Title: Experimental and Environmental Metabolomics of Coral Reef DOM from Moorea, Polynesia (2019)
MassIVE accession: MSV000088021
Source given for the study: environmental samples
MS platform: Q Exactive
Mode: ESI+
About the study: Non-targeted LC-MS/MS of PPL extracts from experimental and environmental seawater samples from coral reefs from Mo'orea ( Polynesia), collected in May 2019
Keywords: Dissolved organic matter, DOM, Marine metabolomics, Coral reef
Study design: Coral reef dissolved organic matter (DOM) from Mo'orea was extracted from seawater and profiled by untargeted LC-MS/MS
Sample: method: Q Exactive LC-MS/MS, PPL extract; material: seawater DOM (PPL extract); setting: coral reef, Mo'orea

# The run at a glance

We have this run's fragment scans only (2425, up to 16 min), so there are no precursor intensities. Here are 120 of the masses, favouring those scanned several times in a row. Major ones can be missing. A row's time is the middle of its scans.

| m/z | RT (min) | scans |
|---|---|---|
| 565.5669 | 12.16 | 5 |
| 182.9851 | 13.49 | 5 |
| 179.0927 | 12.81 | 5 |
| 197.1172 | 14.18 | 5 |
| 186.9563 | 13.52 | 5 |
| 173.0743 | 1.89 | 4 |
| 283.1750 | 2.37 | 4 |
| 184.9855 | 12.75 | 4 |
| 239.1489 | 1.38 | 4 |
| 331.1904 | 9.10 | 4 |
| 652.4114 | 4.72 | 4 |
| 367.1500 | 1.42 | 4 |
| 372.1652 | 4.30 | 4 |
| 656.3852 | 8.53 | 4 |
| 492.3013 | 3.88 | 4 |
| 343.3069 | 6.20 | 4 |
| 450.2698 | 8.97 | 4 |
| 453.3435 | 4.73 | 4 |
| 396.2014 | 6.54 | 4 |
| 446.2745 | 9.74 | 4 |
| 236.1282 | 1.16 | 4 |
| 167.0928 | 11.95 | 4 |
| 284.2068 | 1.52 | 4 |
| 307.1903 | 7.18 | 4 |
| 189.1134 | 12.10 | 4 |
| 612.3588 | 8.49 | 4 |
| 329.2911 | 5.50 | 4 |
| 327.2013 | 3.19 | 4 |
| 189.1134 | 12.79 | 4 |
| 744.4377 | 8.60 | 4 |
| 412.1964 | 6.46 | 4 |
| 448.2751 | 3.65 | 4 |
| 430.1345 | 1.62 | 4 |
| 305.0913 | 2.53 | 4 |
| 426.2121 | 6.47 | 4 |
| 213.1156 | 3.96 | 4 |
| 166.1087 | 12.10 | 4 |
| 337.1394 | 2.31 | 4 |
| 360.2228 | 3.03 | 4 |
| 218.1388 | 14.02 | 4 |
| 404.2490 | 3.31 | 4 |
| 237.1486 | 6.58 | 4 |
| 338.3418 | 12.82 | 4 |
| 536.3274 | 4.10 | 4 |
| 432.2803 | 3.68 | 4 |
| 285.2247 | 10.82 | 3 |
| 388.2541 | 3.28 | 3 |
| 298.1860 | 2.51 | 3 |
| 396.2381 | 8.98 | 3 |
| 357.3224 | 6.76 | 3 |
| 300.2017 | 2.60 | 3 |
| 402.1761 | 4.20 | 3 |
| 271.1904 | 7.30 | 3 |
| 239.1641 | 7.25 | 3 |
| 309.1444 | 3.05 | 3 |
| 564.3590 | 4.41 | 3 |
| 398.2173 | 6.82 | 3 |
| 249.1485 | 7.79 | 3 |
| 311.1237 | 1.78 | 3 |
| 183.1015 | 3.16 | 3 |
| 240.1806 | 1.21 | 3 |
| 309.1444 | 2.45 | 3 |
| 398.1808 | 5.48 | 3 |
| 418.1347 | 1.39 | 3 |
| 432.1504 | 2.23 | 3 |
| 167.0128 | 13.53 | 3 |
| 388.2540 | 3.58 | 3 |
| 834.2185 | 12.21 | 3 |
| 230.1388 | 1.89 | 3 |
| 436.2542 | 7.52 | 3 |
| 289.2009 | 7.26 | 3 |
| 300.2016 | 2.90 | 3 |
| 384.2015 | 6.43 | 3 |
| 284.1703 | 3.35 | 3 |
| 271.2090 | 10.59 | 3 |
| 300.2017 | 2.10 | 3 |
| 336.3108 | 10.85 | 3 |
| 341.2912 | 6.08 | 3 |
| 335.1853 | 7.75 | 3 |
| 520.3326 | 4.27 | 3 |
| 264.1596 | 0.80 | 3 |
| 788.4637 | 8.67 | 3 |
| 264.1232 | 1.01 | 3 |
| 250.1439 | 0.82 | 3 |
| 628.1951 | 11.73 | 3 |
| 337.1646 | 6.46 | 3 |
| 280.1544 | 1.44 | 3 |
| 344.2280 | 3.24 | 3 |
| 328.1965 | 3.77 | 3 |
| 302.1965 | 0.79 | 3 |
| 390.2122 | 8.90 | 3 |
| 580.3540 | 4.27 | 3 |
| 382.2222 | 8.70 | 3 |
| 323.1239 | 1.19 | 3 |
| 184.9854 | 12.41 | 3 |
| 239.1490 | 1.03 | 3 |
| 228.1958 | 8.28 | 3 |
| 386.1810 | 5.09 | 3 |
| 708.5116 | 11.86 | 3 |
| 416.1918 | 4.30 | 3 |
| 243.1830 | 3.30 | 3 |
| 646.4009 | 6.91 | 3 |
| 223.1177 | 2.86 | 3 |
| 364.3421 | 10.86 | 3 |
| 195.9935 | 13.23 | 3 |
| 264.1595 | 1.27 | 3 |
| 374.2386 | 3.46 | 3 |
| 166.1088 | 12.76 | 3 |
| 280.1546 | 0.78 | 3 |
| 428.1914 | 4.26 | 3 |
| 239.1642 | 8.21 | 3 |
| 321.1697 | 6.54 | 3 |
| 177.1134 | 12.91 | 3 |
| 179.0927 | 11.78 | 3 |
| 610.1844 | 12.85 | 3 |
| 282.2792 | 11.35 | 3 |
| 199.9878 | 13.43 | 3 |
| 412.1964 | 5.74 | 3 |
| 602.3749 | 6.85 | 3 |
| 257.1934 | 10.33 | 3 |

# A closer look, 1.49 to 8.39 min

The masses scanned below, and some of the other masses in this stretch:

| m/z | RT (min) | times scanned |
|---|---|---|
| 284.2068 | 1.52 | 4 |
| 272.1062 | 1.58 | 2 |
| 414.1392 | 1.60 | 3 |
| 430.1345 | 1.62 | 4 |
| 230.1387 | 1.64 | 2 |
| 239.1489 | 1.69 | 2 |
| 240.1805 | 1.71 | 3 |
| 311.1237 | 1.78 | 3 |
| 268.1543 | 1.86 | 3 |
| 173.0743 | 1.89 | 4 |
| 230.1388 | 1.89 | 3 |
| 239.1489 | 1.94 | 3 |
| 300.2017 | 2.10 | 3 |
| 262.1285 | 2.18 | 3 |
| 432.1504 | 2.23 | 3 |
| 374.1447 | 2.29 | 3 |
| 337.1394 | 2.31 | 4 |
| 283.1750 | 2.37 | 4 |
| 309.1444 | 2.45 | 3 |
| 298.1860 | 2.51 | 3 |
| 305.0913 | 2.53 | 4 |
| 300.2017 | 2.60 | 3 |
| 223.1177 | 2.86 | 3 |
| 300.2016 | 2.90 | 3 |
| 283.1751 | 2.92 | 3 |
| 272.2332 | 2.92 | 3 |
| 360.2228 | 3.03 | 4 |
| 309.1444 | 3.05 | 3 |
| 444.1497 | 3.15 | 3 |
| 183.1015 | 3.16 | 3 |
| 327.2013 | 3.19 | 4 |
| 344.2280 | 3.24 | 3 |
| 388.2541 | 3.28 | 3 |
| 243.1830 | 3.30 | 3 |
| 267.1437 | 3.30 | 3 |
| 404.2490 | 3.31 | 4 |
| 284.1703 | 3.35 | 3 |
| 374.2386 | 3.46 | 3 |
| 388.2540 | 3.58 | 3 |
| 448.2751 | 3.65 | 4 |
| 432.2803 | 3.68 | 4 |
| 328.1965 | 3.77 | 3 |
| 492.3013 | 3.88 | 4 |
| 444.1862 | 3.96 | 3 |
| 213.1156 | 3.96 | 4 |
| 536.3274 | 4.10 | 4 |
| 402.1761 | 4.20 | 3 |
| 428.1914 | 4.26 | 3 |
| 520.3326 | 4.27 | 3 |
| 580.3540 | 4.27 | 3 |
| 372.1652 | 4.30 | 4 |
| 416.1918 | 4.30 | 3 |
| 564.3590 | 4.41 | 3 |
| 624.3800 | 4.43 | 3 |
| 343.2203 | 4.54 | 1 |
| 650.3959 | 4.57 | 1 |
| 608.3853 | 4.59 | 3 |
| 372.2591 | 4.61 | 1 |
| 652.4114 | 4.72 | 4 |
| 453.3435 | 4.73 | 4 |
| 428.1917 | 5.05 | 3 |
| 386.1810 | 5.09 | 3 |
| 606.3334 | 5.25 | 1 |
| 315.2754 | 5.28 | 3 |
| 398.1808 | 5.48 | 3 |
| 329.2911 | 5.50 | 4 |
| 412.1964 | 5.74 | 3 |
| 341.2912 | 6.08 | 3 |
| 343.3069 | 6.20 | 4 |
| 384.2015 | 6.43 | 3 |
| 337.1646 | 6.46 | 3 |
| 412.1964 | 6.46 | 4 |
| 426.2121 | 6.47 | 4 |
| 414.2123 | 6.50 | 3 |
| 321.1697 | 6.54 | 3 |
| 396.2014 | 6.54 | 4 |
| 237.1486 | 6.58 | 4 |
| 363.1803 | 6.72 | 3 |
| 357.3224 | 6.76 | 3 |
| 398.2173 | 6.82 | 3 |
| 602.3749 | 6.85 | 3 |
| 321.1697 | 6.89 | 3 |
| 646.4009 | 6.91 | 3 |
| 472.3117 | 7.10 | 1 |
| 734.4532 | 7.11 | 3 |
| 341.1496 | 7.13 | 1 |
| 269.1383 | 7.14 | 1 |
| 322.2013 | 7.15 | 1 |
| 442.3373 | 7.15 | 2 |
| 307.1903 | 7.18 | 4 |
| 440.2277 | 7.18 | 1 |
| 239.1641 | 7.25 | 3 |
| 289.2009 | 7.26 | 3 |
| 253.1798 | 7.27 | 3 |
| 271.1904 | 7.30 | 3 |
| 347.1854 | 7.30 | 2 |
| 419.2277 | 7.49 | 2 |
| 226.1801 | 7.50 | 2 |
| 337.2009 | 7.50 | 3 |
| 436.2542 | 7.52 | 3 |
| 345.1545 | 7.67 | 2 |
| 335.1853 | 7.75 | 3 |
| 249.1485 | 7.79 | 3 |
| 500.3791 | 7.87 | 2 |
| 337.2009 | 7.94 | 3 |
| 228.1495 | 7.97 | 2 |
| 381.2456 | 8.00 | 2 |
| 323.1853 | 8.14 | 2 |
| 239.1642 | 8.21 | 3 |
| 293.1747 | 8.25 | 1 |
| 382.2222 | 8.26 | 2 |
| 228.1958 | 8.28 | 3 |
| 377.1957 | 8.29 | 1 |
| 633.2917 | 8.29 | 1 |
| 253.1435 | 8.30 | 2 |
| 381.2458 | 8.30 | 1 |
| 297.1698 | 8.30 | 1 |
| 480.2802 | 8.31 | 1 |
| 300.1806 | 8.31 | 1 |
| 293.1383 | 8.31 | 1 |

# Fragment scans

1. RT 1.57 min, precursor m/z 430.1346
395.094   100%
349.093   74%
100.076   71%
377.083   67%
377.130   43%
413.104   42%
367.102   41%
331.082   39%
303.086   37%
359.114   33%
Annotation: Peaks explained: 367.102 C17H19O9+, 349.093 C17H17O8+, 331.082 C17H15O7+. Ion formula C18H24NO11+; adduct and structure open.

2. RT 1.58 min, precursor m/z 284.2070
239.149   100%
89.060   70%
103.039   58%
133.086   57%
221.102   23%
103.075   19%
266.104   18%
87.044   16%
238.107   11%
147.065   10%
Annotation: Losses from the precursor: C2H7N to 239.149. Assigned ions: 239.149 C10H23O6+, 133.086 C6H13O3+, 103.075 C5H11O2+, 103.039 C4H7O3+, 89.060 C4H9O2+, 87.044 C4H7O2+. Likely formula C12H26O6 ([M+NH4]+, ion C12H30NO6+).

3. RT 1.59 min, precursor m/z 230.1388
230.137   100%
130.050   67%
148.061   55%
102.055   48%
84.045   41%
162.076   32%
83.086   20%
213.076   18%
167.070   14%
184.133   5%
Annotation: Losses from the precursor: C5H8 to 162.076. Assigned ions: 148.061 C5H10NO4+, 130.050 C5H8NO3+, 102.055 C4H8NO2+. [M+H]+ of C11H19NO4, probably 2-(cyclohexylamino)pentanedioic acid, O=C(O)CCC(NC1CCCCC1)C(=O)O. Class: Carboxylic acids and derivatives.
Ranked candidates for C11H19NO4 [M+H]+: 2-(cyclohexylamino)pentanedioic acid, O=C(O)CCC(NC1CCCCC1)C(=O)O (0.71); none of these (0.29)

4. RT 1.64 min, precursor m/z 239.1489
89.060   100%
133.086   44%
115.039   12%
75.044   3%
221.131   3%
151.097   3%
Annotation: Fragments: 133.086 C6H13O3+, 115.039 C5H7O3+, 89.060 C4H9O2+. [M+H]+ of C10H22O6, probably pentaethylene glycol, OCCOCCOCCOCCOCCO.
Ranked candidates for C10H22O6 [M+H]+: pentaethylene glycol, OCCOCCOCCOCCOCCO (0.86); none of these (0.14)

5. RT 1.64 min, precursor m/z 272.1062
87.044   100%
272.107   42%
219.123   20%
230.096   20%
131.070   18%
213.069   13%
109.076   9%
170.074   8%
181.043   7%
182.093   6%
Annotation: Losses from the precursor: C2H2O to 230.096. Fragments: 230.096 C9H16N3O2S+, 213.069 C9H13N2O2S+, 131.070 C6H11O3+, 87.044 C4H7O2+. Best ion formula, uncertain: C11H18N3O3S+.

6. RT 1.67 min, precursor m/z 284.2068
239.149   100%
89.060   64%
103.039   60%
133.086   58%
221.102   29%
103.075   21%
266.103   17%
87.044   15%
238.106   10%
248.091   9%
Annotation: Losses from the precursor: C2H7N to 239.149. Assigned product ions: 239.149 C10H23O6+, 133.086 C6H13O3+, 103.039 C4H7O3+, 89.060 C4H9O2+. Likely formula C12H26O6 ([M+NH4]+, ion C12H30NO6+).

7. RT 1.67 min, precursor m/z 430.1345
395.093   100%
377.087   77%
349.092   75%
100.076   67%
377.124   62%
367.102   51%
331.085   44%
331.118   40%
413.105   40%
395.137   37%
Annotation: Fragments: 377.087 C18H17O9+, 367.102 C17H19O9+, 349.092 C17H17O8+. Ion formula C18H24NO11+; adduct and structure open.

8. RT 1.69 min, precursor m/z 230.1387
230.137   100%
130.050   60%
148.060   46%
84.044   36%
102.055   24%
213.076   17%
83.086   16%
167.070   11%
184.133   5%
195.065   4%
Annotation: Peaks explained: 167.070 C9H11O3+, 148.060 C5H10NO4+, 130.050 C5H8NO3+, 102.055 C4H8NO2+, 84.044 C4H6NO+, 83.086 C6H11+. [M+H]+ of C11H19NO4, probably 2-(cyclohexylamino)pentanedioic acid, O=C(O)CCC(NC1CCCCC1)C(=O)O.
Ranked candidates for C11H19NO4 [M+H]+: 2-(cyclohexylamino)pentanedioic acid, O=C(O)CCC(NC1CCCCC1)C(=O)O (0.72); none of these (0.28)

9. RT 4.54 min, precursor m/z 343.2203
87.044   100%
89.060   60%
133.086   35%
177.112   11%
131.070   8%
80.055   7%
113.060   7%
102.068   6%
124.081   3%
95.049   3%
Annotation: Fragments with one fitting formula: 133.086 C6H13O3+, 131.070 C6H11O3+, 113.060 C6H9O2+, 89.060 C4H9O2+, 87.044 C4H7O2+. Commonly read as 133.086 (polyethylene glycol unit), 89.060 (polyethylene glycol unit), though other structures fit. No formula scored well. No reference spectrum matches.

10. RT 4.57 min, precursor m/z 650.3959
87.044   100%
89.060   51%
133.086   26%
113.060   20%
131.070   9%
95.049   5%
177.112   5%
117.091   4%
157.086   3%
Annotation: Fragment formulas: 133.086 C6H13O3+, 131.070 C6H11O3+, 113.060 C6H9O2+, 95.049 C6H7O+, 89.060 C4H9O2+, 87.044 C4H7O2+. [M+NH4]+ of C28H56O15, probably CC(=O)OCCOCCOCCOCCOCCOCCOCCOCCOCCOCCOCCOCCOCCO.
Ranked candidates for C28H56O15 [M+NH4]+: CC(=O)OCCOCCOCCOCCOCCOCCOCCOCCOCCOCCOCCOCCOCCO (0.74); none of these (0.26)

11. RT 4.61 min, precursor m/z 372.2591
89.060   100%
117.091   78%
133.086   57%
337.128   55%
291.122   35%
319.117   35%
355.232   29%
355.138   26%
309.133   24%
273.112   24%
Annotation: Losses from the precursor: NH3 to 355.232. Fragment formulas: 133.086 C6H13O3+, 117.091 C6H13O2+, 89.060 C4H9O2+. Likely formula C16H34O8 ([M+NH4]+, ion C16H38NO8+). Some main peaks are unassigned, so the spectrum may be mixed.

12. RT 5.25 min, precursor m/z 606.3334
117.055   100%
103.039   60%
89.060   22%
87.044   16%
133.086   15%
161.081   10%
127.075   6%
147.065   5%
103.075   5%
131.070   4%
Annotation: Fragments: 117.055 C5H9O3+, 103.039 C4H7O3+. [M+NH4]+ of C25H48O15, probably COC(=O)COCCOCCOCCOCCOCCOCCOCCOCCOCCOCCOCC(=O)O.
Ranked candidates for C25H48O15 [M+NH4]+: COC(=O)COCCOCCOCCOCCOCCOCCOCCOCCOCCOCCOCC(=O)O (0.71); none of these (0.29)

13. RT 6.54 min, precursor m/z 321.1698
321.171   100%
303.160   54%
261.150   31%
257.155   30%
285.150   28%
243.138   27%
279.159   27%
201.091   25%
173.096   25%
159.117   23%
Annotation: Losses from the precursor: H2O to 303.160, 2 H2O to 285.150, C2H4O2 to 261.150, CH2O2 + H2O to 257.155. Fragment formulas: 261.150 C16H21O3+, 257.155 C17H21O2+. Likely formula C18H24O5 ([M+H]+, ion C18H25O5+).

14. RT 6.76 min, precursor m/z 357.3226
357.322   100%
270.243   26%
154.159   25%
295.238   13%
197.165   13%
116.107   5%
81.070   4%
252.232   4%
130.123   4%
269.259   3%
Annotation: Fragments with one fitting formula: 154.159 C10H20N+, 130.123 C7H16NO+, 116.107 C6H14NO+, 81.070 C6H9+. Formula candidates: C19H41N4O2+, score 0.36. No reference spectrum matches.

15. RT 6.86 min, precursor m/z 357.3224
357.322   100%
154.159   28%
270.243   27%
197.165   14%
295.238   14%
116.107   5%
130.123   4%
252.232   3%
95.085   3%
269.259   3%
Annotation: Fragments with one fitting formula: 154.159 C10H20N+, 130.123 C7H16NO+, 116.107 C6H14NO+, 95.085 C7H11+. Formula candidates: C19H41N4O2+, score 0.41. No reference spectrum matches.

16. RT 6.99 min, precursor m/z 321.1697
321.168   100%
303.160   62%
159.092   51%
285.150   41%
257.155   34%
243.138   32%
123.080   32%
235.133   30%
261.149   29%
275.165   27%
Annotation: Losses from the precursor: H2O to 303.160, 2 H2O to 285.150, C2H4O2 to 261.149, CH2O2 + H2O to 257.155. Fragments with one fitting formula: 123.080 C8H11O+. No formula scored well. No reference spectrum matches.

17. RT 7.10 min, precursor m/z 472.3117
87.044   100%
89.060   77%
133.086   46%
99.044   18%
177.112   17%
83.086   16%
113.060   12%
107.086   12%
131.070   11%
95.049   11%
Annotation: Formula candidates: C21H46NO10+, score 0.64. If right, neutral C21H42O10, [M+NH4]+. Under C21H46NO10+: fragment formulas: 89.060 C4H9O2+, 87.044 C4H7O2+. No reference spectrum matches.

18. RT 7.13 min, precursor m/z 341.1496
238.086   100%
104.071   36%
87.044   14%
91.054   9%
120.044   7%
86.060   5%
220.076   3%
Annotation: Peaks explained: 238.086 C15H12NO2+, 120.044 C7H6NO+, 104.071 C4H10NO2+, 91.054 C7H7+, 87.044 C4H7O2+, 86.060 C4H8NO+. Likely formula C19H20N2O4 ([M+H]+, ion C19H21N2O4+). Class: Benzene and substituted derivatives.
Ranked candidates for C19H20N2O4 [M+H]+: O=C(O)CCCNC(=O)c1ccccc1NC(=O)Cc1ccccc1 (in silico) (0.24); none of these (0.76)

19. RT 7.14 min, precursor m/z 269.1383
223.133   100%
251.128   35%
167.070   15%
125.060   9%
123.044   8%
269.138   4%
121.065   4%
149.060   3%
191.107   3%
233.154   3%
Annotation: Fragments: 251.128 C14H19O4+, 223.133 C13H19O3+, 149.060 C9H9O2+, 125.060 C7H9O2+, 123.044 C7H7O2+, 121.065 C8H9O+. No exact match. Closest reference: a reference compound, CC(C(=O)O)=C1CCC2(C)CCC(O)C(C)C2C1=O ([M+H]+ 267.1591), shifted by +1.9793 (+O -CH2). Likely C14H20O5, observed as [M+H]+. The formula is firmer than the structure.

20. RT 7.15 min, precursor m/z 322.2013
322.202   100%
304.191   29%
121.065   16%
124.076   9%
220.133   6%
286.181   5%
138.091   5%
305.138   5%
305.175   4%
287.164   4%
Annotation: Assigned ions: 304.191 C18H26NO3+, 124.076 C7H10NO+, 121.065 C8H9O+. Ion formula C18H28NO4+; adduct and structure open.

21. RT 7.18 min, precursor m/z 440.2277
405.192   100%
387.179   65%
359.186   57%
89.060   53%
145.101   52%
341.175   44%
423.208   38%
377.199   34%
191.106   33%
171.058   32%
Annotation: Losses from the precursor: H2O + NH3 to 405.192. Assigned product ions: 405.192 C22H29O7+, 359.186 C21H27O5+. Likely formula C22H30O8 ([M+NH4]+, ion C22H34NO8+).

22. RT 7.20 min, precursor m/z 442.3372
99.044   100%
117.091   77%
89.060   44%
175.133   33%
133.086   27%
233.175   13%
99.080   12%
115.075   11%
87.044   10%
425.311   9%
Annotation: Fragment formulas: 233.175 C12H25O4+, 175.133 C9H19O3+, 133.086 C6H13O3+, 117.091 C6H13O2+, 99.044 C5H7O2+, 89.060 C4H9O2+. Tentatively PPG (7), CC(O)COC(C)COC(C)COC(C)COC(C)COC(C)COC(C)CO or a related isomer (C21H44O8, [M+NH4]+).

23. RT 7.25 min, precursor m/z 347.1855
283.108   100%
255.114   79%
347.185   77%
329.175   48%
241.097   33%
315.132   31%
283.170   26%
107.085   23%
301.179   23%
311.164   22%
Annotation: Losses from the precursor: H2O to 329.175, 2 H2O to 311.164, CH2O2 + H2O to 283.170. Assigned product ions: 329.175 C20H25O4+, 311.164 C20H23O3+, 283.170 C19H23O2+, 107.085 C8H11+. Ion formula C20H27O5+; adduct and structure open.

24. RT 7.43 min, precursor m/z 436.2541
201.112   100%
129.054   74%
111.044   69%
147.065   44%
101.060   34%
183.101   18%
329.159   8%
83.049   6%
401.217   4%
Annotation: Assigned product ions: 201.112 C10H17O4+, 183.101 C10H15O3+, 147.065 C6H11O4+, 129.054 C6H9O3+, 111.044 C6H7O2+, 101.060 C5H9O2+. Tentatively (AA-BD)2 linear, O=C(O)CCCCC(=O)OCCCCOC(=O)CCCCC(=O)OCCCCO (C20H34O9, [M+NH4]+).
Ranked candidates for C20H34O9 [M+NH4]+: (AA-BD)2 linear, O=C(O)CCCCC(=O)OCCCCOC(=O)CCCCC(=O)OCCCCO (0.63); none of these (0.37)

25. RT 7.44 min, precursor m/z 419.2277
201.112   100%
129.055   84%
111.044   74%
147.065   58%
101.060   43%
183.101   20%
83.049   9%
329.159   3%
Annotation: Appears at about the same time as scan 24, and the two masses fit one molecule, C20H34O9, as [M+NH4]+ there and [M+H]+ here. Fragment formulas: 201.112 C10H17O4+, 183.101 C10H15O3+, 147.065 C6H11O4+, 129.055 C6H9O3+, 111.044 C6H7O2+, 101.060 C5H9O2+. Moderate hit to (AA-BD)2 linear, O=C(O)CCCCC(=O)OCCCCOC(=O)CCCCC(=O)OCCCCO; C20H34O9 as [M+H]+. The formula is firmer than the structure.

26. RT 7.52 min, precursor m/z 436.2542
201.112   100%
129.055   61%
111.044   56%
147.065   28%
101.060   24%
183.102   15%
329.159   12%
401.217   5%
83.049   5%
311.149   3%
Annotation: Assigned product ions: 201.112 C10H17O4+, 129.055 C6H9O3+. Tentatively (AA-BD)2 linear, O=C(O)CCCCC(=O)OCCCCOC(=O)CCCCC(=O)OCCCCO (C20H34O9, [M+NH4]+). Class: Hydroxy acids and derivatives.
Ranked candidates for C20H34O9 [M+NH4]+: (AA-BD)2 linear, O=C(O)CCCCC(=O)OCCCCOC(=O)CCCCC(=O)OCCCCO (0.63); none of these (0.37)

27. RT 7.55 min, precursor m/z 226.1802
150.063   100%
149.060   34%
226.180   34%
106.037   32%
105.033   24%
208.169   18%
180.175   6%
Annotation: Losses from the precursor: H2O to 208.169. Ion formula C13H24NO2+; adduct and structure open. A better scan would help confirm this. Some main peaks are unassigned, so the spectrum may be mixed.

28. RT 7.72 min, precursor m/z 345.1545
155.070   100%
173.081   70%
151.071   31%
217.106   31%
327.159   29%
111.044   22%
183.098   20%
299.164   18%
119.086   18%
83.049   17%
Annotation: Possibly a dimer of the ion at 173.081. Fragments with one fitting formula: 173.081 C8H13O4+, 155.070 C8H11O3+, 119.086 C9H11+, 111.044 C6H7O2+, 83.049 C5H7O+. No formula scored well. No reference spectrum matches.

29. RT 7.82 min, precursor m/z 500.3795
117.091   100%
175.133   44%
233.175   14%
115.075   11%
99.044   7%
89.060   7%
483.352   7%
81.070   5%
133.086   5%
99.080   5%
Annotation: Assigned product ions: 233.175 C12H25O4+, 175.133 C9H19O3+, 117.091 C6H13O2+, 115.075 C6H11O2+, 99.044 C5H7O2+, 89.060 C4H9O2+. [M+NH4]+ of C24H50O9, probably PPG (8), CC(O)COC(C)COC(C)COC(C)COC(C)COC(C)COC(C)COC(C)CO. Class: Organooxygen compounds.
Ranked candidates for C24H50O9 [M+NH4]+: PPG (8), CC(O)COC(C)COC(C)COC(C)COC(C)COC(C)COC(C)COC(C)CO (0.73); OCCCOCCCOCCCOCCCOCCCOCCCOCCCOCCCO (0.05); CC(O)COC(C)COC(C)COC(C)COCC(C)OCC(C)OCC(C)OCC(C)O (0.04); none of these (0.18)

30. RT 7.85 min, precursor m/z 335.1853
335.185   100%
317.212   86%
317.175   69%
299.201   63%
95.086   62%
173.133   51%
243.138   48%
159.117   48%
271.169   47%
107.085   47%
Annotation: Losses from the precursor: H2O to 317.175, CH2O2 + H2O to 271.169, C6H10O5 to 173.133. Ion formula C19H27O5+; adduct and structure open.

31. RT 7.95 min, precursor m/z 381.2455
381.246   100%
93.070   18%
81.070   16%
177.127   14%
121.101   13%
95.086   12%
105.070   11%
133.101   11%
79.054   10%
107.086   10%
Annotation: Fragments with one fitting formula: 121.101 C9H13+, 105.070 C8H9+, 95.086 C7H11+, 93.070 C7H9+, 81.070 C6H9+. Formula candidates: C22H37O3S+, score 0.50. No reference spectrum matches.

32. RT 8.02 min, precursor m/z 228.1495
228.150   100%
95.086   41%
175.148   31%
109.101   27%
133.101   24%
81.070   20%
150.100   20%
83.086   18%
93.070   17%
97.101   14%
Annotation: Ion formula C14H18N3+; adduct and structure open. A better scan would help confirm this.

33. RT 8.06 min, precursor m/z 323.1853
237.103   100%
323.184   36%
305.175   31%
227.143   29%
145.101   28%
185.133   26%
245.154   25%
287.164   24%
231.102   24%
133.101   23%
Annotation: Losses from the precursor: H2O to 305.175, 2 H2O to 287.164. Assigned ions: 305.175 C18H25O4+, 227.143 C16H19O+, 145.101 C11H13+. Ion formula C18H27O5+; adduct and structure open.

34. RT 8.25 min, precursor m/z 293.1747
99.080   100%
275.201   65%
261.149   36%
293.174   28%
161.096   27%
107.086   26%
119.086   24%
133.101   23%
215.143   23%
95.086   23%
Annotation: Fragments: 261.149 C16H21O3+, 161.096 C11H13O+, 133.101 C10H13+, 119.086 C9H11+, 107.086 C8H11+, 99.080 C6H11O+. Ion formula C17H25O4+; adduct and structure open.

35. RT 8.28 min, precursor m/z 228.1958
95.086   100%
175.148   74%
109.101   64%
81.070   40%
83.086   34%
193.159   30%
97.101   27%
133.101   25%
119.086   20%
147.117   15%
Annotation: Assigned ions: 175.148 C13H19+, 109.101 C8H13+, 95.086 C7H11+, 81.070 C6H9+. Ion formula C13H26NO2+; adduct and structure open.

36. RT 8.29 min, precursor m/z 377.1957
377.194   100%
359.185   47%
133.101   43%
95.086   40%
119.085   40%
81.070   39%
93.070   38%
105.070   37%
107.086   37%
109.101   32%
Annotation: Assigned product ions: 359.185 C21H27O5+, 133.101 C10H13+. Ion formula C21H29O6+; adduct and structure open.

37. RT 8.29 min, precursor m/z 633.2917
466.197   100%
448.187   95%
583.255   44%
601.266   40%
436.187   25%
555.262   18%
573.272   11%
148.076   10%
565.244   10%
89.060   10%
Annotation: Losses from the precursor: CH4O to 601.266, C2H4O2 to 573.272. Best ion formula, uncertain: C34H41N4O8+. This spectrum alone may not be enough to confirm it.

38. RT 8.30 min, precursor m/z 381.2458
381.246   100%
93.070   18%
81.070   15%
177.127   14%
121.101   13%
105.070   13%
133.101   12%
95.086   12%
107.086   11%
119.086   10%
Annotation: Formula candidates: C22H37O3S+, score 0.56. Under C22H37O3S+: fragment formulas: 177.127 C12H17O+, 133.101 C10H13+, 121.101 C9H13+, 105.070 C8H9+, 93.070 C7H9+, 81.070 C6H9+. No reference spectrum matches.

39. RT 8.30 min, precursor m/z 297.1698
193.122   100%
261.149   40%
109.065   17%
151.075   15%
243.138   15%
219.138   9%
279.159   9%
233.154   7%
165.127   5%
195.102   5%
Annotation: Likely formula C16H24O5 ([M+H]+, ion C16H25O5+).

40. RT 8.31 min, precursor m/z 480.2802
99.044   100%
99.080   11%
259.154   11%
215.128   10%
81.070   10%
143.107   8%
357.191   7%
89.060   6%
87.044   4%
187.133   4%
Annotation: Assigned product ions: 259.154 C13H23O5+, 215.128 C11H19O4+, 143.107 C8H15O2+, 99.080 C6H11O+, 99.044 C5H7O2+, 81.070 C6H9+. Likely formula C22H38O10 ([M+NH4]+, ion C22H42NO10+).

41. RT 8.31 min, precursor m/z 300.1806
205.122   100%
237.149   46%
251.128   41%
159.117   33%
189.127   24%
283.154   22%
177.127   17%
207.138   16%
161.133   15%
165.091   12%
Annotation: Fragment formulas: 283.154 C15H23O5+, 251.128 C14H19O4+, 237.149 C14H21O3+, 205.122 C13H17O2+, 189.127 C13H17O+, 159.117 C12H15+. Likely formula C15H22O5 ([M+NH4]+, ion C15H26NO5+).

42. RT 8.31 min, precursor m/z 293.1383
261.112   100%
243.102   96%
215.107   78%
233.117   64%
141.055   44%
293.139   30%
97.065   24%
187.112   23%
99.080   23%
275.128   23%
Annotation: Peaks explained: 261.112 C15H17O4+, 243.102 C15H15O3+, 233.117 C14H17O3+, 215.107 C14H15O2+. Ion formula C16H21O5+; adduct and structure open.

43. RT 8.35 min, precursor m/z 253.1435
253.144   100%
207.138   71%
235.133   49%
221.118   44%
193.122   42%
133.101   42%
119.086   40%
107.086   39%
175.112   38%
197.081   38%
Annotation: Fragment formulas: 235.133 C14H19O3+, 207.138 C13H19O2+. Ion formula C14H21O4+; adduct and structure open.

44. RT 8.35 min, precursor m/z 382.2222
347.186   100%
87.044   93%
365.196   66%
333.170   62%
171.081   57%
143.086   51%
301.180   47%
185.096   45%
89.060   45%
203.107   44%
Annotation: Peaks explained: 347.186 C20H27O5+, 87.044 C4H7O2+. Likely formula C20H28O6 ([M+NH4]+, ion C20H32NO6+).

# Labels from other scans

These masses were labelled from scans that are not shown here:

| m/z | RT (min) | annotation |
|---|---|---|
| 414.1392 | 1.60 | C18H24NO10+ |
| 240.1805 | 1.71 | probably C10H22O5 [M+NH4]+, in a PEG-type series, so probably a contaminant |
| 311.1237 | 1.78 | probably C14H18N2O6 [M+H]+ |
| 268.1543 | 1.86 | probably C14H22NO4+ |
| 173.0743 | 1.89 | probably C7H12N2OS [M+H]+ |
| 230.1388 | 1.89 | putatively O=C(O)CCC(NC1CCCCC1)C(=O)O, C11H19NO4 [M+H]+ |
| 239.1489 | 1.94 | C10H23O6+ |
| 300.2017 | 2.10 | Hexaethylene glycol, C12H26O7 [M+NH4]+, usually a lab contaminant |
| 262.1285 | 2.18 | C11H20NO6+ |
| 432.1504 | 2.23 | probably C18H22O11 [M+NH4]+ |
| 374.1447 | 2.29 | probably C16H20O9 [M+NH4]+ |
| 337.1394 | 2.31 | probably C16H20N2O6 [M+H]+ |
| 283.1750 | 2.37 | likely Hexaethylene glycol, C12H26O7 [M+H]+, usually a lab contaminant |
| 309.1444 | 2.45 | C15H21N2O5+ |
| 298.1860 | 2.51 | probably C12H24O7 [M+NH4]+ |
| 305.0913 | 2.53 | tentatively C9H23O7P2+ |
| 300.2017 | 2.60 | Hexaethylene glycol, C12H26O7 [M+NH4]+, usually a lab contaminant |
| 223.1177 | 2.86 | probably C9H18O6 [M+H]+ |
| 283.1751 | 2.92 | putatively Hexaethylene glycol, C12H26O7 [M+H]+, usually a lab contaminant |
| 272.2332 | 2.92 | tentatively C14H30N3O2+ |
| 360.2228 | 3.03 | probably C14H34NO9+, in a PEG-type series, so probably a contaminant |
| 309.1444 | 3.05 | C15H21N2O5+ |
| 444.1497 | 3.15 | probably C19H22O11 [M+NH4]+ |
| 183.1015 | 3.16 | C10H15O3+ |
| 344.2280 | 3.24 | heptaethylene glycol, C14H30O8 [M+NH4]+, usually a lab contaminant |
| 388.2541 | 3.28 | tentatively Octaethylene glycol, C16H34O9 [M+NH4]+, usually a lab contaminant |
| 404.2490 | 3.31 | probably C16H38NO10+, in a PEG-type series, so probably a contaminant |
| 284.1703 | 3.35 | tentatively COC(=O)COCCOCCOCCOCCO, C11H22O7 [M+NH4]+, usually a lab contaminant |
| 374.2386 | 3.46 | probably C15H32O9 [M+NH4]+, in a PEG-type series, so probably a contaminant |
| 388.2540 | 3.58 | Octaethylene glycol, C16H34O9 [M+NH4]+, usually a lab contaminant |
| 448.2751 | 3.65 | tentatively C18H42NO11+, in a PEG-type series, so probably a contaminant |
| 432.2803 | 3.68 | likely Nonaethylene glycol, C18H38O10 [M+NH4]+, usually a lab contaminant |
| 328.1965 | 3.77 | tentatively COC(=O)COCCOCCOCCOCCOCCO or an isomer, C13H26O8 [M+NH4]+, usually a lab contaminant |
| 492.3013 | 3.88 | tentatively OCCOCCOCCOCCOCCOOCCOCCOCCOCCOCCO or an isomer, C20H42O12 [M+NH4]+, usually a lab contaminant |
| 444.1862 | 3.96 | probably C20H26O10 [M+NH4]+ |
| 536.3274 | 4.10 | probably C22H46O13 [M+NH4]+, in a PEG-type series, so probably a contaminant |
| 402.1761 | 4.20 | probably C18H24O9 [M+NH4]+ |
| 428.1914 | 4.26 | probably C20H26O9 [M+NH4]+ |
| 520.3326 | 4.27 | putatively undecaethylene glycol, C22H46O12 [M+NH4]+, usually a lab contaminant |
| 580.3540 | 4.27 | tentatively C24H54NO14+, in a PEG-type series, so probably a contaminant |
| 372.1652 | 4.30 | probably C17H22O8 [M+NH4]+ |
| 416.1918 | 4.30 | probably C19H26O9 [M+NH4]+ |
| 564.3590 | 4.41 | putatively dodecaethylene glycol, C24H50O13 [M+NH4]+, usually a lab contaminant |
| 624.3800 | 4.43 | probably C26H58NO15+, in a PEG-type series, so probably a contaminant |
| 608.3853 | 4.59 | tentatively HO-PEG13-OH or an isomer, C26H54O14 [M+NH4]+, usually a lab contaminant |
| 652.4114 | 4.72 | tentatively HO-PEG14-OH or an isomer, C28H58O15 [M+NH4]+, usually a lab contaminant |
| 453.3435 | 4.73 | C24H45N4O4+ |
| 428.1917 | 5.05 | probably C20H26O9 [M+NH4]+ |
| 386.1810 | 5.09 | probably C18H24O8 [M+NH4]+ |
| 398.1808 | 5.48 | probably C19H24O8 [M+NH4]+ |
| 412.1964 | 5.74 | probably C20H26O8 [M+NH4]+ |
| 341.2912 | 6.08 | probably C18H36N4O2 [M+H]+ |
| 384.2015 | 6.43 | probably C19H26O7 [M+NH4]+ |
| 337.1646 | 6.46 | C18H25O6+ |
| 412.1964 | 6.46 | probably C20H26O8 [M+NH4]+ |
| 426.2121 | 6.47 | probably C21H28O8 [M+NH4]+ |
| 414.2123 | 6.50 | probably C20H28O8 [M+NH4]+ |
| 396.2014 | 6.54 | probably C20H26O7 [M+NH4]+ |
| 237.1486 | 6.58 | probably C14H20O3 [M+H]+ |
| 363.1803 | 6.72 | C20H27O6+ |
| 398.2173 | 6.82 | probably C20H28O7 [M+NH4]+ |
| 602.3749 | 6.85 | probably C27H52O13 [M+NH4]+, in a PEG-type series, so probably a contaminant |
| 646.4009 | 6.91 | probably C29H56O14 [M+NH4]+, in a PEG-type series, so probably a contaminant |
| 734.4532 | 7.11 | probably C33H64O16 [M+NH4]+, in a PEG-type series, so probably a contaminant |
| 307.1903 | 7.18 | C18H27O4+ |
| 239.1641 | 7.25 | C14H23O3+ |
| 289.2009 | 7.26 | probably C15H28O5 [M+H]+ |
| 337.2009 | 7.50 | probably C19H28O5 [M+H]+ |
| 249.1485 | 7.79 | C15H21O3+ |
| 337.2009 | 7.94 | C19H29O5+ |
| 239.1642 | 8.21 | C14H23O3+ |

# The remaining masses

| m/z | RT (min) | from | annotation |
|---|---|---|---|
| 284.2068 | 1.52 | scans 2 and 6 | probably C12H26O6 [M+NH4]+, in a PEG-type series, so probably a contaminant |
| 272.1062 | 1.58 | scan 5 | tentatively C11H18N3O3S+ |
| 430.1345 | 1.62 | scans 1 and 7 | C18H24NO11+ |
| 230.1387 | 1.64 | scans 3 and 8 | likely 2-(cyclohexylamino)pentanedioic acid, C11H19NO4 [M+H]+ |
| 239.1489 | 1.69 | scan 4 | likely pentaethylene glycol, C10H22O6 [M+H]+, usually a lab contaminant |
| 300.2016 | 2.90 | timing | probably [M+NH4]+ of the molecule that gives 283.1751 (putatively Hexaethylene glycol), usually a lab contaminant |
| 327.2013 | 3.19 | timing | probably [M+H]+ of the molecule that gives 344.2280 (heptaethylene glycol), usually a lab contaminant |
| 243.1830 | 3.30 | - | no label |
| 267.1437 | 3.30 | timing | probably [M+H]+ of the molecule that gives 284.1703 (tentatively COC(=O)COCCOCCOCCOCCO), usually a lab contaminant |
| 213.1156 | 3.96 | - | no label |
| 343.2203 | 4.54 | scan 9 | no label |
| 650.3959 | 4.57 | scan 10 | likely CC(=O)OCCOCCOCCOCCOCCOCCOCCOCCOCCOCCOCCOCCOCCO, C28H56O15 [M+NH4]+, usually a lab contaminant |
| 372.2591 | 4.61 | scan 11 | probably C16H34O8 [M+NH4]+ (the spectrum may be mixed), in a PEG-type series, so probably a contaminant |
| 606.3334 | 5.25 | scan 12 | likely COC(=O)COCCOCCOCCOCCOCCOCCOCCOCCOCCOCCOCC(=O)O, C25H48O15 [M+NH4]+, usually a lab contaminant |
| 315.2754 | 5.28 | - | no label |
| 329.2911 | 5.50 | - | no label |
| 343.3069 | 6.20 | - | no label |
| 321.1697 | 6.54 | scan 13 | probably C18H24O5 [M+H]+ |
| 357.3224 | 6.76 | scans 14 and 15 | no label |
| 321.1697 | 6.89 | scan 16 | no label |
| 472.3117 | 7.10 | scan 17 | no label |
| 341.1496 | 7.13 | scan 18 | probably C19H20N2O4 [M+H]+ |
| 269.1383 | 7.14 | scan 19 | probably C14H20O5 [M+H]+ |
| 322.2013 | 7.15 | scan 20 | C18H28NO4+ |
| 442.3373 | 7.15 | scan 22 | tentatively PPG (7) or an isomer, C21H44O8 [M+NH4]+, usually a lab contaminant |
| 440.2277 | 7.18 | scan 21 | probably C22H30O8 [M+NH4]+ |
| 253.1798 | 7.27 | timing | probably [M+H-2H2O]+ of the molecule that gives 289.2009 (C15H28O5) |
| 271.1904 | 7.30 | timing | probably [M+H-H2O]+ of the molecule that gives 289.2009 (C15H28O5) |
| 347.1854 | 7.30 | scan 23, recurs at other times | C20H27O5+ (perhaps background, or a peak's tail) |
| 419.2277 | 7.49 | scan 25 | tentatively (AA-BD)2 linear or an isomer, C20H34O9 [M+H]+, usually a lab contaminant |
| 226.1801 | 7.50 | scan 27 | probably C13H24NO2+ (the spectrum may be mixed) |
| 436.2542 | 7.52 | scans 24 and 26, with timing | probably [M+NH4]+ of the molecule that gives 419.2277 (tentatively (AA-BD)2 linear or an isomer), usually a lab contaminant |
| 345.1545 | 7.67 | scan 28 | no label |
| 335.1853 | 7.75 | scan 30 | C19H27O5+ |
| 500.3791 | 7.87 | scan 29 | likely PPG (8), C24H50O9 [M+NH4]+, usually a lab contaminant |
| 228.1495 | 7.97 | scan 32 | probably C14H18N3+ |
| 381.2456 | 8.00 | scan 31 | no label |
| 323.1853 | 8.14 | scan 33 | C18H27O5+ |
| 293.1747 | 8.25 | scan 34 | C17H25O4+ |
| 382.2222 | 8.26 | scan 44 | probably C20H28O6 [M+NH4]+ |
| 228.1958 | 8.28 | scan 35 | C13H26NO2+ |
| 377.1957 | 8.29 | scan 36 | C21H29O6+ |
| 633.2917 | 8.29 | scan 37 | tentatively C34H41N4O8+ |
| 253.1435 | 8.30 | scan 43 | C14H21O4+ |
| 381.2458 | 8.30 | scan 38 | no label |
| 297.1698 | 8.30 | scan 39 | probably C16H24O5 [M+H]+ |
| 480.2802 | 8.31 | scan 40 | probably C22H38O10 [M+NH4]+, in a PEG-type series, so probably a contaminant |
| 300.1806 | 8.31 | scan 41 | probably C15H22O5 [M+NH4]+ |
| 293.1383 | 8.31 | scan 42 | C16H21O5+ |

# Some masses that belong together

- At 2.92 min, 2 masses probably come from one molecule, putatively Hexaethylene glycol (C12H26O7), usually a lab contaminant: 283.1751 [M+H]+ and 300.2016 [M+NH4]+.
- At 3.24 min, 2 masses probably come from one molecule, heptaethylene glycol (C14H30O8), usually a lab contaminant: 344.2280 [M+NH4]+ and 327.2013 [M+H]+.
- At 3.35 min, 2 masses probably come from one molecule, tentatively COC(=O)COCCOCCOCCOCCO (C11H22O7), usually a lab contaminant: 284.1703 [M+NH4]+ and 267.1437 [M+H]+.
- At 7.26 min, 3 masses probably come from one molecule, C15H28O5: 289.2009 [M+H]+, 271.1904 [M+H-H2O]+ and 253.1798 [M+H-2H2O]+.
- At 7.49 min, 2 masses probably come from one molecule, tentatively (AA-BD)2 linear or an isomer (C20H34O9), usually a lab contaminant: 419.2277 [M+H]+ and 436.2542 [M+NH4]+.